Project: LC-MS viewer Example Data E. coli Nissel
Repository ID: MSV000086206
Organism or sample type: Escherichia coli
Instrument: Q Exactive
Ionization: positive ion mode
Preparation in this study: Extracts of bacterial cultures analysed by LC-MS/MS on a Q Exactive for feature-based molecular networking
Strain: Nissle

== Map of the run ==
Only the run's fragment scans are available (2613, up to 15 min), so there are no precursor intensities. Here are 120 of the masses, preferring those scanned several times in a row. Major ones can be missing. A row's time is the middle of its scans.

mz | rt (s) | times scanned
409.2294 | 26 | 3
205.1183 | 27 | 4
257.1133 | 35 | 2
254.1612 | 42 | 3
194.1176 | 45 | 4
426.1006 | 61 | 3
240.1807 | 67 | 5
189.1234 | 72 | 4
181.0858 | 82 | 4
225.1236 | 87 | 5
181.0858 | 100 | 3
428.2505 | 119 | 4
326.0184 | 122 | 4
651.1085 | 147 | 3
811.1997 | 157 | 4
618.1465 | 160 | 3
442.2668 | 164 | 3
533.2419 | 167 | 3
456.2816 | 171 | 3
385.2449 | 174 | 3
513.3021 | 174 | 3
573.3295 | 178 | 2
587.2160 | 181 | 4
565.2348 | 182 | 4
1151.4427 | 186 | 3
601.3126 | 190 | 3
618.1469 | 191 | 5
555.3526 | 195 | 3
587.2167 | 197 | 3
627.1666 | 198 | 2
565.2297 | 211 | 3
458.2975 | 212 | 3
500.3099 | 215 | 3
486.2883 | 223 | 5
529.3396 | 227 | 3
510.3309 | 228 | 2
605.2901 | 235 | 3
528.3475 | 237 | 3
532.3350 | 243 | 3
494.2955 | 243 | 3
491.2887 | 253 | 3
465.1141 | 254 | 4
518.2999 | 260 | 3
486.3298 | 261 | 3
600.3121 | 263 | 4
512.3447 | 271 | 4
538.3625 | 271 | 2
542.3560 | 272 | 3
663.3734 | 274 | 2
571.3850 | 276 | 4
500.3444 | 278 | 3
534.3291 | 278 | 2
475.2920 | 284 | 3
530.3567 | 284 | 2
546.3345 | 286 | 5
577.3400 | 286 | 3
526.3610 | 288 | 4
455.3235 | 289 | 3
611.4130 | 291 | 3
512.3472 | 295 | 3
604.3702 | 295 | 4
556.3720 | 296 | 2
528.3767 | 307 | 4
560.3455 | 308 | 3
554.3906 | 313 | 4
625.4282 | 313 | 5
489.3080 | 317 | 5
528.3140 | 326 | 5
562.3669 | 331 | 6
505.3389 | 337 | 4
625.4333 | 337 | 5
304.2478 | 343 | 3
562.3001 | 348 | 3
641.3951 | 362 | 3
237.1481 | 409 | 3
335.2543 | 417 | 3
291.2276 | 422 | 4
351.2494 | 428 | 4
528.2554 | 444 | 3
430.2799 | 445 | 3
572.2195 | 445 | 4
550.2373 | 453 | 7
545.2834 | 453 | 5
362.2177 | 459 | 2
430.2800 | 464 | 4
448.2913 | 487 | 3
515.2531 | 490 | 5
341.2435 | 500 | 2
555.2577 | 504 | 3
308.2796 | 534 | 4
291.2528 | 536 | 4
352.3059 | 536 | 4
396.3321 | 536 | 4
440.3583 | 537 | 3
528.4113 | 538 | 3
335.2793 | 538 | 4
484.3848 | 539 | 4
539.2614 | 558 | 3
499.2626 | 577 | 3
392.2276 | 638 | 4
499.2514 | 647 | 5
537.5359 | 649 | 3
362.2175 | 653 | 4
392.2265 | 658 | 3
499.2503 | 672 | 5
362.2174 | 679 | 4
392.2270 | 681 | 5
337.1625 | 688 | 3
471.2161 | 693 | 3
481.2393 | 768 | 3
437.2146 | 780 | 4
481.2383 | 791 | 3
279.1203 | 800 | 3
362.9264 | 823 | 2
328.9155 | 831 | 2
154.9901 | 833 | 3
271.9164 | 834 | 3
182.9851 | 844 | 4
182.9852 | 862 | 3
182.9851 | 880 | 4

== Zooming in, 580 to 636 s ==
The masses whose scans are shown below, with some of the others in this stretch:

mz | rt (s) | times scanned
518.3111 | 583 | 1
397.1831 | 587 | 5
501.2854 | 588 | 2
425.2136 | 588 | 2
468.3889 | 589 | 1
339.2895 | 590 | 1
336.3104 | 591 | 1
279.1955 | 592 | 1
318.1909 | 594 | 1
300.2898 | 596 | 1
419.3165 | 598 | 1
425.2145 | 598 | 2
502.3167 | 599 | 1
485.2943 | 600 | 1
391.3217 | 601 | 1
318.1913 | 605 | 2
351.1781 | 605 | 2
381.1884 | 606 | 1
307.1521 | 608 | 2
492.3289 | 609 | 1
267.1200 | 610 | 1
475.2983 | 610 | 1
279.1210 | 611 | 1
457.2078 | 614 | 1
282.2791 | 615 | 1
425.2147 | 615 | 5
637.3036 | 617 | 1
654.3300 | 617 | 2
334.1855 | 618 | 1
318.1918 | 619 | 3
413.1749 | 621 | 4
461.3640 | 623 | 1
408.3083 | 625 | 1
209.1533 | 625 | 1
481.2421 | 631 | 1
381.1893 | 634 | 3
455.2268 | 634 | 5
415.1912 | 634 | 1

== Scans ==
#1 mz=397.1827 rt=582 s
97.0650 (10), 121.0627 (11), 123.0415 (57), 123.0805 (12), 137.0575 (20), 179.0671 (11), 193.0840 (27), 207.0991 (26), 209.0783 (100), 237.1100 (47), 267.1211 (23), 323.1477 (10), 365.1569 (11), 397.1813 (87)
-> C18H30NaO8+; most likely C18H30O8 as [M+Na]+. No structure assigned.
Peak formulas, by exact mass: 97.0650 C6H9O+; 121.0627 C6H10NaO+; 123.0415 C5H8NaO2+; 123.0805 C8H11O+; 137.0575 C6H10NaO2+; 179.0671 C8H12NaO3+; 193.0840 C9H14NaO3+; 207.0991 C10H16NaO3+; 209.0783 C9H14NaO4+; 237.1100 C11H18NaO4+; 267.1211 C12H20NaO5+; 365.1569 C17H26NaO7+; 397.1813 C18H30NaO8+ (precursor)

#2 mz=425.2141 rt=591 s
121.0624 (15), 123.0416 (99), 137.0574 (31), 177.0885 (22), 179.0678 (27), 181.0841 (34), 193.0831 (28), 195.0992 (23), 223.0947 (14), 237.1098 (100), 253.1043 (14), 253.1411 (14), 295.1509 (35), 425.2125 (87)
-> C20H34NaO8+; most likely C20H34O8 as [M+Na]+. No structure assigned.
Peak formulas, by exact mass: 121.0624 C6H10NaO+; 123.0416 C5H8NaO2+; 137.0574 C6H10NaO2+; 177.0885 C9H14NaO2+; 179.0678 C8H12NaO3+; 181.0841 C8H14NaO3+; 193.0831 C9H14NaO3+; 195.0992 C9H16NaO3+; 223.0947 C10H16NaO4+; 237.1098 C11H18NaO4+; 253.1043 C11H18NaO5+; 253.1411 C12H22NaO4+; 295.1509 C14H24NaO5+; 425.2125 C20H34NaO8+ (precursor)

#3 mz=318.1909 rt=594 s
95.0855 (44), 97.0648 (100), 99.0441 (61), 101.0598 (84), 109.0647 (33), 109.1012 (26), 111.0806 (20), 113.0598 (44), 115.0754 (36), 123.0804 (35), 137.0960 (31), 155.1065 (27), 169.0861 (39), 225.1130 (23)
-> C15H28NO6+; most likely C15H24O6 as [M+NH4]+. No structure assigned.
Peak formulas, by exact mass: 95.0855 C7H11+; 97.0648 C6H9O+; 99.0441 C5H7O2+; 101.0598 C5H9O2+; 109.0647 C7H9O+; 109.1012 C8H13+; 111.0806 C7H11O+; 113.0598 C6H9O2+; 115.0754 C6H11O2+; 123.0804 C8H11O+; 137.0960 C9H13O+; 155.1065 C9H15O2+; 169.0861 C9H13O3+; 225.1130 C12H17O4+

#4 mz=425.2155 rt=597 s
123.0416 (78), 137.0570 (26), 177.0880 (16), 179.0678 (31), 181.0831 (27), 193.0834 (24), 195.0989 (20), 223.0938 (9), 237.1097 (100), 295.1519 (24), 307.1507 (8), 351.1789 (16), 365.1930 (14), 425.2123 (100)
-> C20H34NaO8+; most likely C20H34O8 as [M+Na]+. No structure assigned.
Peak formulas, by exact mass: 123.0416 C5H8NaO2+; 137.0570 C6H10NaO2+; 177.0880 C9H14NaO2+; 179.0678 C8H12NaO3+; 181.0831 C8H14NaO3+; 193.0834 C9H14NaO3+; 195.0989 C9H16NaO3+; 223.0938 C10H16NaO4+; 237.1097 C11H18NaO4+; 295.1519 C14H24NaO5+; 307.1507 C15H24NaO5+; 351.1789 C17H28NaO6+; 365.1930 C18H30NaO6+; 425.2123 C20H34NaO8+ (precursor)

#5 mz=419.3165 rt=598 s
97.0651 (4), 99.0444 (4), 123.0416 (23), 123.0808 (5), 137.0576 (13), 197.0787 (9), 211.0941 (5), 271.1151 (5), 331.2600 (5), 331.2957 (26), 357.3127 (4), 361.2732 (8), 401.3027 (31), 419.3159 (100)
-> Low-mass fragments fit 123.0808 C8H11O+, 99.0444 C5H7O2+, 97.0651 C6H9O+.

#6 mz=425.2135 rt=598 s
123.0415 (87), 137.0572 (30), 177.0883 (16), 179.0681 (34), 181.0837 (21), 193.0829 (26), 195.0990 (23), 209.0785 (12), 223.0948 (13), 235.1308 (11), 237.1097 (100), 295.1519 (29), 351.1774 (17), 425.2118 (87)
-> Best formula C19H29FN6O2S as [M+H]+; not identified further.
Peak formulas, by exact mass: 177.0883 C7H9N6+; 193.0829 C7H9N6O+; 195.0990 C7H11N6O+; 209.0785 C7H9N6O2+; 237.1097 C9H13N6O2+; 351.1774 C18H26FN3OS+•; 425.2118 C19H30FN6O2S+ (precursor)

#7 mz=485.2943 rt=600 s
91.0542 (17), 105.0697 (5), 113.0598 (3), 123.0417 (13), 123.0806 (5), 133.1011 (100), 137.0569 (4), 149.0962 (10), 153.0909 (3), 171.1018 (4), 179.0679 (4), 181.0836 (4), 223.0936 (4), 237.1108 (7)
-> Low-mass fragments fit 149.0962 C10H13O+, 133.1011 C10H13+, 91.0542 C7H7+.

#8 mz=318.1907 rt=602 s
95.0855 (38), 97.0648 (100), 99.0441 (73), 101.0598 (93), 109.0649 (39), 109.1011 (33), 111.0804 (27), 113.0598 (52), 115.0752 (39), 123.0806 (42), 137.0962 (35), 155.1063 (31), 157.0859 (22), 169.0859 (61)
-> C15H28NO6+; most likely C15H24O6 as [M+NH4]+. No structure assigned.
Peak formulas, by exact mass: 95.0855 C7H11+; 97.0648 C6H9O+; 99.0441 C5H7O2+; 101.0598 C5H9O2+; 109.0649 C7H9O+; 109.1011 C8H13+; 111.0804 C7H11O+; 113.0598 C6H9O2+; 115.0752 C6H11O2+; 123.0806 C8H11O+; 137.0962 C9H13O+; 155.1063 C9H15O2+; 157.0859 C8H13O3+; 169.0859 C9H13O3+

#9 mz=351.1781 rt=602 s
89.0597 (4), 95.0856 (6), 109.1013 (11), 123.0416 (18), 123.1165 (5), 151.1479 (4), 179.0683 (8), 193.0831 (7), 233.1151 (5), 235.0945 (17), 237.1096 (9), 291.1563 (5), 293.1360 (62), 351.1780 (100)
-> C17H28NaO6+; most likely C17H28O6 as [M+Na]+. No structure assigned.
Peak formulas, by exact mass: 89.0597 C4H9O2+; 95.0856 C7H11+; 109.1013 C8H13+; 123.0416 C5H8NaO2+; 123.1165 C9H15+; 151.1479 C11H19+; 179.0683 C8H12NaO3+; 193.0831 C9H14NaO3+; 233.1151 C12H18NaO3+; 235.0945 C11H16NaO4+; 237.1096 C11H18NaO4+; 291.1563 C15H24NaO4+; 293.1360 C14H22NaO5+; 351.1780 C17H28NaO6+ (precursor)

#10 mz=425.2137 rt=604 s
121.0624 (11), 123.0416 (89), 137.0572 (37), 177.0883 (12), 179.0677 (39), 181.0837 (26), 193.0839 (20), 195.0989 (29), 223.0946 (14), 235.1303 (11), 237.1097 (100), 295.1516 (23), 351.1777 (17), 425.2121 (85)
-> Candidate ion formulas, none certain: C20H34NaO8+ 0.10.

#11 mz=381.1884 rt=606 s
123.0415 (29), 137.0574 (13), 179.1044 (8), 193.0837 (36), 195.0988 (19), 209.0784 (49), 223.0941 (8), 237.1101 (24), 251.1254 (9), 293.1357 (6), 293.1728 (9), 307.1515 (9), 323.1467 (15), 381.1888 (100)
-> C18H30NaO7+; most likely C18H30O7 as [M+Na]+. No structure assigned.
Peak formulas, by exact mass: 123.0415 C5H8NaO2+; 137.0574 C6H10NaO2+; 179.1044 C9H16NaO2+; 193.0837 C9H14NaO3+; 195.0988 C9H16NaO3+; 209.0784 C9H14NaO4+; 223.0941 C10H16NaO4+; 237.1101 C11H18NaO4+; 251.1254 C12H20NaO4+; 293.1357 C14H22NaO5+; 293.1728 C15H26NaO4+; 307.1515 C15H24NaO5+; 323.1467 C15H24NaO6+; 381.1888 C18H30NaO7+ (precursor)

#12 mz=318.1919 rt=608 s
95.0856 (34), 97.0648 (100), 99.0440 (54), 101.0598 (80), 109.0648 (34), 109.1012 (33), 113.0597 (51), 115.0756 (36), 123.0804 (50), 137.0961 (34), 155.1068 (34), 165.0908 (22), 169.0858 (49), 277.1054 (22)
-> C15H28NO6+; most likely C15H24O6 as [M+NH4]+. No structure assigned.
Peak formulas, by exact mass: 95.0856 C7H11+; 97.0648 C6H9O+; 99.0440 C5H7O2+; 101.0598 C5H9O2+; 109.0648 C7H9O+; 109.1012 C8H13+; 113.0597 C6H9O2+; 115.0756 C6H11O2+; 123.0804 C8H11O+; 137.0961 C9H13O+; 155.1068 C9H15O2+; 165.0908 C10H13O2+; 169.0858 C9H13O3+

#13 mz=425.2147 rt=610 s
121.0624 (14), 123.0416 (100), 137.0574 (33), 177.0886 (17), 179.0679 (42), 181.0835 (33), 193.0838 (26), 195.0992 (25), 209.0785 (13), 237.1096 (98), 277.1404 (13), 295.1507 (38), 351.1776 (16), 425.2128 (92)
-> C20H34NaO8+; most likely C20H34O8 as [M+Na]+. No structure assigned.
Peak formulas, by exact mass: 121.0624 C6H10NaO+; 123.0416 C5H8NaO2+; 137.0574 C6H10NaO2+; 177.0886 C9H14NaO2+; 179.0679 C8H12NaO3+; 181.0835 C8H14NaO3+; 193.0838 C9H14NaO3+; 195.0992 C9H16NaO3+; 209.0785 C9H14NaO4+; 237.1096 C11H18NaO4+; 277.1404 C14H22NaO4+; 295.1507 C14H24NaO5+; 351.1776 C17H28NaO6+; 425.2128 C20H34NaO8+ (precursor)

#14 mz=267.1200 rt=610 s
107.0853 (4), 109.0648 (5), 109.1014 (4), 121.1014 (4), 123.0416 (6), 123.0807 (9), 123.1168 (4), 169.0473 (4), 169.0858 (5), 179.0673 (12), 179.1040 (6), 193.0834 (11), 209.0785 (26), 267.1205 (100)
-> Ion formula C12H20NaO5+; adduct and structure open.
Peak formulas, by exact mass: 107.0853 C8H11+; 109.0648 C7H9O+; 109.1014 C8H13+; 121.1014 C9H13+; 123.0416 C5H8NaO2+; 123.0807 C8H11O+; 123.1168 C9H15+; 169.0473 C6H10NaO4+; 169.0858 C9H13O3+; 179.0673 C8H12NaO3+; 179.1040 C9H16NaO2+; 193.0834 C9H14NaO3+; 209.0785 C9H14NaO4+; 267.1205 C12H20NaO5+ (precursor)

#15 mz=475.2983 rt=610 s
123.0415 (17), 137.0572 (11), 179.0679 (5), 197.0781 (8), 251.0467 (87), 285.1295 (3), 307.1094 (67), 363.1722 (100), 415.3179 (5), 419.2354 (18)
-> Tentatively bis(2,4-ditert-butylphenyl) hydrogen phosphate, CC(C)(C)c1ccc(OP(=O)(O)Oc2ccc(C(C)(C)C)cc2C(C)(C)C)c(C(C)(C)C)c1 (C28H43O4P, [M+H]+). Class: Organic phosphoric acids and derivatives.
Structure candidates for C28H43O4P [M+H]+, most likely first: 0.57 bis(2,4-ditert-butylphenyl) hydrogen phosphate, CC(C)(C)c1ccc(OP(=O)(O)Oc2ccc(C(C)(C)C)cc2C(C)(C)C)c(C(C)(C)C)c1; 0.43 none of these
Peak formulas, by exact mass: 251.0467 C12H12O4P+; 307.1094 C16H20O4P+; 363.1722 C20H28O4P+; 419.2354 C24H36O4P+

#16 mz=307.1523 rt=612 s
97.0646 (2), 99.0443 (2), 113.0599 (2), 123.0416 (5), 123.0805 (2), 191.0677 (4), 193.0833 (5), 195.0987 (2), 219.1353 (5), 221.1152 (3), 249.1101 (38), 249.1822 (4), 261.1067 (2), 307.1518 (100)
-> C15H24NaO5+; most likely C15H24O5 as [M+Na]+. No structure assigned.
Peak formulas, by exact mass: 97.0646 C6H9O+; 99.0443 C5H7O2+; 113.0599 C6H9O2+; 123.0416 C5H8NaO2+; 123.0805 C8H11O+; 191.0677 C9H12NaO3+; 193.0833 C9H14NaO3+; 195.0987 C9H16NaO3+; 219.1353 C12H20NaO2+; 221.1152 C11H18NaO3+; 249.1101 C12H18NaO4+; 307.1518 C15H24NaO5+ (precursor)

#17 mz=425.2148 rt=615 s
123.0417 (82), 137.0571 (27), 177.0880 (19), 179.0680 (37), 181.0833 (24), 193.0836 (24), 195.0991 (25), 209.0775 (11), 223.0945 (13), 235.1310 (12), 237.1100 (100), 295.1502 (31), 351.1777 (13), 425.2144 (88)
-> C20H34NaO8+; most likely C20H34O8 as [M+Na]+. No structure assigned.
Peak formulas, by exact mass: 123.0417 C5H8NaO2+; 137.0571 C6H10NaO2+; 177.0880 C9H14NaO2+; 179.0680 C8H12NaO3+; 181.0833 C8H14NaO3+; 193.0836 C9H14NaO3+; 195.0991 C9H16NaO3+; 209.0775 C9H14NaO4+; 223.0945 C10H16NaO4+; 235.1310 C12H20NaO3+; 237.1100 C11H18NaO4+; 351.1777 C17H28NaO6+; 425.2144 C20H34NaO8+ (precursor)

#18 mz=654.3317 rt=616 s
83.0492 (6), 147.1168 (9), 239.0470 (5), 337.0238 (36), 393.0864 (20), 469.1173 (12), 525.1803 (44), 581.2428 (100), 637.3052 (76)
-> Tentatively CC(C)(C)c1ccc(OP2(=O)OCC3(CO2)COP(=O)(Oc2ccc(C(C)(C)C)cc2C(C)(C)C)OC3)c(C(C)(C)C)c1 (C33H50O8P2, [M+NH4]+).
Structure candidates for C33H50O8P2 [M+NH4]+, most likely first: 0.66 CC(C)(C)c1ccc(OP2(=O)OCC3(CO2)COP(=O)(Oc2ccc(C(C)(C)C)cc2C(C)(C)C)OC3)c(C(C)(C)C)c1; 0.34 none of these
Peak formulas, by exact mass: 83.0492 C5H7O+; 147.1168 C11H15+; 239.0470 C11H12O4P+; 337.0238 C11H15O8P2+; 393.0864 C15H23O8P2+; 469.1173 C21H27O8P2+; 525.1803 C25H35O8P2+; 581.2428 C29H43O8P2+; 637.3052 C33H51O8P2+

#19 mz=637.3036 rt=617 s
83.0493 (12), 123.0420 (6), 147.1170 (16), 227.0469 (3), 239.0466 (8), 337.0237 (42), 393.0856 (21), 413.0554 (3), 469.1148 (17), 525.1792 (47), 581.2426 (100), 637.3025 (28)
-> Appears at about the same time as scan 18, and the two masses fit one molecule, C33H50O8P2, as [M+NH4]+ there and [M+H]+ here. That would make the ion C33H51O8P2+.
Peak formulas, by exact mass: 83.0493 C5H7O+; 147.1170 C11H15+; 239.0466 C11H12O4P+; 337.0237 C11H15O8P2+; 393.0856 C15H23O8P2+; 525.1792 C25H35O8P2+; 581.2426 C29H43O8P2+; 637.3025 C33H51O8P2+ (precursor)

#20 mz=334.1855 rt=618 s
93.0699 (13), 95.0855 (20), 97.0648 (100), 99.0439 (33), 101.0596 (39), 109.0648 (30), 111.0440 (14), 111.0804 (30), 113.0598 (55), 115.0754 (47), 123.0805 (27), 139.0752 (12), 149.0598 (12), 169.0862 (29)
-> C15H28NO7+; most likely C15H24O7 as [M+NH4]+. No structure assigned.
Peak formulas, by exact mass: 93.0699 C7H9+; 95.0855 C7H11+; 97.0648 C6H9O+; 99.0439 C5H7O2+; 101.0596 C5H9O2+; 109.0648 C7H9O+; 111.0440 C6H7O2+; 111.0804 C7H11O+; 113.0598 C6H9O2+; 115.0754 C6H11O2+; 123.0805 C8H11O+; 139.0752 C8H11O2+; 149.0598 C9H9O2+; 169.0862 C9H13O3+

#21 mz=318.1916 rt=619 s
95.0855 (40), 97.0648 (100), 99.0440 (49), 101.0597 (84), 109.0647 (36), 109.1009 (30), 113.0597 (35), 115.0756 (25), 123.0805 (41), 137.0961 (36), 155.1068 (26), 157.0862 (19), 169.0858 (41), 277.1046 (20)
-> C15H28NO6+; most likely C15H24O6 as [M+NH4]+. No structure assigned.
Peak formulas, by exact mass: 95.0855 C7H11+; 97.0648 C6H9O+; 99.0440 C5H7O2+; 101.0597 C5H9O2+; 109.0647 C7H9O+; 109.1009 C8H13+; 113.0597 C6H9O2+; 115.0756 C6H11O2+; 123.0805 C8H11O+; 137.0961 C9H13O+; 155.1068 C9H15O2+; 157.0862 C8H13O3+; 169.0858 C9H13O3+

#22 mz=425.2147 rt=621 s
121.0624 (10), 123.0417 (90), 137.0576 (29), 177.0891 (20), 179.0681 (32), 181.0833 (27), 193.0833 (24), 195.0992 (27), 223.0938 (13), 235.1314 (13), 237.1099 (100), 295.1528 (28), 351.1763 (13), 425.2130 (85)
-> C20H34NaO8+; most likely C20H34O8 as [M+Na]+. No structure assigned.
Peak formulas, by exact mass: 121.0624 C6H10NaO+; 123.0417 C5H8NaO2+; 137.0576 C6H10NaO2+; 177.0891 C9H14NaO2+; 179.0681 C8H12NaO3+; 181.0833 C8H14NaO3+; 193.0833 C9H14NaO3+; 195.0992 C9H16NaO3+; 223.0938 C10H16NaO4+; 235.1314 C12H20NaO3+; 237.1099 C11H18NaO4+; 425.2130 C20H34NaO8+ (precursor)

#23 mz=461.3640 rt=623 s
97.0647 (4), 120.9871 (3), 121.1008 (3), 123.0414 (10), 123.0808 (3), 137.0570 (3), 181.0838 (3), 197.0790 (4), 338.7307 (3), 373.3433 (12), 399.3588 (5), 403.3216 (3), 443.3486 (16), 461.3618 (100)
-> Low-mass fragments fit 123.0808 C8H11O+, 121.1008 C9H13+, 97.0647 C6H9O+.

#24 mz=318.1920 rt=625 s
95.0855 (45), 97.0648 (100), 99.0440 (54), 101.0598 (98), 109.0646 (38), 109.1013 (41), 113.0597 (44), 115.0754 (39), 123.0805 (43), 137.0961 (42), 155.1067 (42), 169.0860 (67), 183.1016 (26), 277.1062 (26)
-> C15H28NO6+; most likely C15H24O6 as [M+NH4]+. No structure assigned.
Peak formulas, by exact mass: 95.0855 C7H11+; 97.0648 C6H9O+; 99.0440 C5H7O2+; 101.0598 C5H9O2+; 109.0646 C7H9O+; 109.1013 C8H13+; 113.0597 C6H9O2+; 115.0754 C6H11O2+; 123.0805 C8H11O+; 137.0961 C9H13O+; 155.1067 C9H15O2+; 169.0860 C9H13O3+; 183.1016 C10H15O3+

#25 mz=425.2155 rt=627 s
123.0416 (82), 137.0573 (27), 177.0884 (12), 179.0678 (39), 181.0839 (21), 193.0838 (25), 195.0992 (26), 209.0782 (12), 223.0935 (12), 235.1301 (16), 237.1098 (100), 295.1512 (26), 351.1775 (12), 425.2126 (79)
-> C20H34NaO8+; most likely C20H34O8 as [M+Na]+. No structure assigned.
Peak formulas, by exact mass: 123.0416 C5H8NaO2+; 137.0573 C6H10NaO2+; 177.0884 C9H14NaO2+; 179.0678 C8H12NaO3+; 181.0839 C8H14NaO3+; 193.0838 C9H14NaO3+; 195.0992 C9H16NaO3+; 209.0782 C9H14NaO4+; 223.0935 C10H16NaO4+; 235.1301 C12H20NaO3+; 237.1098 C11H18NaO4+; 295.1512 C14H24NaO5+; 351.1775 C17H28NaO6+; 425.2126 C20H34NaO8+ (precursor)

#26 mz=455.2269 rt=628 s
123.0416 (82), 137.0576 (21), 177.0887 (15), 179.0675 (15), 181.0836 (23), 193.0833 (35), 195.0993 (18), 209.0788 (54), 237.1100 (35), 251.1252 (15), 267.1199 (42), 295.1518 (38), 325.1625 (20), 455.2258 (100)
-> C21H36NaO9+; most likely C21H36O9 as [M+Na]+. No structure assigned.
Peak formulas, by exact mass: 123.0416 C5H8NaO2+; 137.0576 C6H10NaO2+; 177.0887 C9H14NaO2+; 179.0675 C8H12NaO3+; 181.0836 C8H14NaO3+; 193.0833 C9H14NaO3+; 195.0993 C9H16NaO3+; 209.0788 C9H14NaO4+; 237.1100 C11H18NaO4+; 251.1252 C12H20NaO4+; 267.1199 C12H20NaO5+; 295.1518 C14H24NaO5+; 325.1625 C15H26NaO6+; 455.2258 C21H36NaO9+ (precursor)

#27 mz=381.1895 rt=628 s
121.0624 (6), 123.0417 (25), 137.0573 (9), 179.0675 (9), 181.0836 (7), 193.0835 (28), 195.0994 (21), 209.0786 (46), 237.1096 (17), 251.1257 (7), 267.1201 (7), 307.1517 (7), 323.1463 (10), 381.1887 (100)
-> C18H30NaO7+; most likely C18H30O7 as [M+Na]+. No structure assigned.
Peak formulas, by exact mass: 121.0624 C6H10NaO+; 123.0417 C5H8NaO2+; 137.0573 C6H10NaO2+; 179.0675 C8H12NaO3+; 181.0836 C8H14NaO3+; 193.0835 C9H14NaO3+; 195.0994 C9H16NaO3+; 209.0786 C9H14NaO4+; 237.1096 C11H18NaO4+; 251.1257 C12H20NaO4+; 267.1201 C12H20NaO5+; 307.1517 C15H24NaO5+; 323.1463 C15H24NaO6+; 381.1887 C18H30NaO7+ (precursor)

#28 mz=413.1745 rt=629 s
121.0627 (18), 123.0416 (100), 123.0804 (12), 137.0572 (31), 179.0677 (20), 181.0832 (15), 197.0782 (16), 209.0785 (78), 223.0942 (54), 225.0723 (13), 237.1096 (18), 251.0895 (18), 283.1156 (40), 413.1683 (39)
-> Low-mass fragments fit 123.0804 C8H11O+.

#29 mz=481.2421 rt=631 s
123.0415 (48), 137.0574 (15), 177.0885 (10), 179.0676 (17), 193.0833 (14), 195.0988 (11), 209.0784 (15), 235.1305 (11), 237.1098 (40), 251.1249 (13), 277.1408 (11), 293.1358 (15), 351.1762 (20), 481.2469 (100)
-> Unknown.

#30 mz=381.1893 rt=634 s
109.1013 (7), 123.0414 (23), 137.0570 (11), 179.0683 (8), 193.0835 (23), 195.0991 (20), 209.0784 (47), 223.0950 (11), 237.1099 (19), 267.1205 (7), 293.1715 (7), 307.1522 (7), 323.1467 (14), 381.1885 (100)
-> C18H30NaO7+; most likely C18H30O7 as [M+Na]+. No structure assigned.
Peak formulas, by exact mass: 109.1013 C8H13+; 123.0414 C5H8NaO2+; 137.0570 C6H10NaO2+; 179.0683 C8H12NaO3+; 193.0835 C9H14NaO3+; 195.0991 C9H16NaO3+; 209.0784 C9H14NaO4+; 223.0950 C10H16NaO4+; 237.1099 C11H18NaO4+; 267.1205 C12H20NaO5+; 293.1715 C15H26NaO4+; 307.1522 C15H24NaO5+; 323.1467 C15H24NaO6+; 381.1885 C18H30NaO7+ (precursor)

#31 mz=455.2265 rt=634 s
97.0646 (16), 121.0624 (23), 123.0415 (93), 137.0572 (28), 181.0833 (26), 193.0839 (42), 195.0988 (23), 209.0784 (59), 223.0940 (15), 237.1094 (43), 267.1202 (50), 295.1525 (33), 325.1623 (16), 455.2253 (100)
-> C21H36NaO9+; most likely C21H36O9 as [M+Na]+. No structure assigned.
Peak formulas, by exact mass: 97.0646 C6H9O+; 121.0624 C6H10NaO+; 123.0415 C5H8NaO2+; 137.0572 C6H10NaO2+; 181.0833 C8H14NaO3+; 193.0839 C9H14NaO3+; 195.0988 C9H16NaO3+; 209.0784 C9H14NaO4+; 223.0940 C10H16NaO4+; 237.1094 C11H18NaO4+; 267.1202 C12H20NaO5+; 295.1525 C14H24NaO5+; 325.1623 C15H26NaO6+; 455.2253 C21H36NaO9+ (precursor)

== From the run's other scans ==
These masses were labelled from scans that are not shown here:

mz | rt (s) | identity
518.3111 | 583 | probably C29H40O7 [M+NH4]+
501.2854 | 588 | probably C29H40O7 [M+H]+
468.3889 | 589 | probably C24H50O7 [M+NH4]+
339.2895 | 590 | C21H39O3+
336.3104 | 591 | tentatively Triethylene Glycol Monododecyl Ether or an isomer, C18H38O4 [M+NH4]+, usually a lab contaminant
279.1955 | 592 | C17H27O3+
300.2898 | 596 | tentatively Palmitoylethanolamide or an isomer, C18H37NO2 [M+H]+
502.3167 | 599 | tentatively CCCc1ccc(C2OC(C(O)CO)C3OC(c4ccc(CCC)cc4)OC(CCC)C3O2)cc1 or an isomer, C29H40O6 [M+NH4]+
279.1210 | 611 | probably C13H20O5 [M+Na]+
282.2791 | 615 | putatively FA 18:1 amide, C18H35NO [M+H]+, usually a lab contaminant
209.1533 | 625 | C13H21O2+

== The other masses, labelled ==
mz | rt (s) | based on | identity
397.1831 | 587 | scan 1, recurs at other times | probably C18H30O8 [M+Na]+ (perhaps background, or a peak's tail)
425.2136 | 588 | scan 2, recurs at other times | probably C20H34O8 [M+Na]+ (perhaps background, or a peak's tail)
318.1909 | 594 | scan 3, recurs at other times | probably C15H24O6 [M+NH4]+ (perhaps background, or a peak's tail)
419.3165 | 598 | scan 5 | unassigned
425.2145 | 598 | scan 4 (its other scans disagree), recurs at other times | probably C20H34O8 [M+Na]+ (perhaps background, or a peak's tail)
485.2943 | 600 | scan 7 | unassigned
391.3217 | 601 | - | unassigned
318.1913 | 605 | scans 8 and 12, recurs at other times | probably C15H24O6 [M+NH4]+ (perhaps background, or a peak's tail)
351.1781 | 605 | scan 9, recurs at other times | probably C17H28O6 [M+Na]+ (perhaps background, or a peak's tail)
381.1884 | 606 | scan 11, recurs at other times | probably C18H30O7 [M+Na]+ (perhaps background, or a peak's tail)
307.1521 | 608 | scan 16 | probably C15H24O5 [M+Na]+
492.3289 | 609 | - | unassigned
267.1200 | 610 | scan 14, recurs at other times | C12H20NaO5+ (perhaps background, or a peak's tail)
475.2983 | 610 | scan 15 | tentatively bis(2,4-ditert-butylphenyl) hydrogen phosphate, C28H43O4P [M+H]+, usually a lab contaminant
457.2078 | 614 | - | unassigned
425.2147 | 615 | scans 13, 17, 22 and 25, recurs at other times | probably C20H34O8 [M+Na]+ (perhaps background, or a peak's tail)
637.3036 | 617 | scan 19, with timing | probably [M+H]+ of the molecule that gives 654.3300 (C33H50O8P2), usually a lab contaminant
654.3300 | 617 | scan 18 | tentatively CC(C)(C)c1ccc(OP2(=O)OCC3(CO2)COP(=O)(Oc2ccc(C(C)(C)C)cc2C(C)(C)C)OC3)c(C(C)(C)C)c1, C33H50O8P2 [M+NH4]+, usually a lab contaminant
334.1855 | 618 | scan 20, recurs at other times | probably C15H24O7 [M+NH4]+ (perhaps background, or a peak's tail)
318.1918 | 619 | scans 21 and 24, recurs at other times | probably C15H24O6 [M+NH4]+ (perhaps background, or a peak's tail)
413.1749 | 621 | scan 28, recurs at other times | unassigned (perhaps background, or a peak's tail)
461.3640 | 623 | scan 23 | unassigned
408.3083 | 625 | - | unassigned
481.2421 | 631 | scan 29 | unassigned
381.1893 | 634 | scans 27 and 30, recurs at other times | probably C18H30O7 [M+Na]+ (perhaps background, or a peak's tail)
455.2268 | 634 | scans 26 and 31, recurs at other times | probably C21H36O9 [M+Na]+ (perhaps background, or a peak's tail)
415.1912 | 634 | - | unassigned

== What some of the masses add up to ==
- At 617 s, 2 masses probably come from one molecule, tentatively CC(C)(C)c1ccc(OP2(=O)OCC3(CO2)COP(=O)(Oc2ccc(C(C)(C)C)cc2C(C)(C)C)OC3)c(C(C)(C)C)c1 (C33H50O8P2), usually a lab contaminant: 654.3300 [M+NH4]+ and 637.3036 [M+H]+.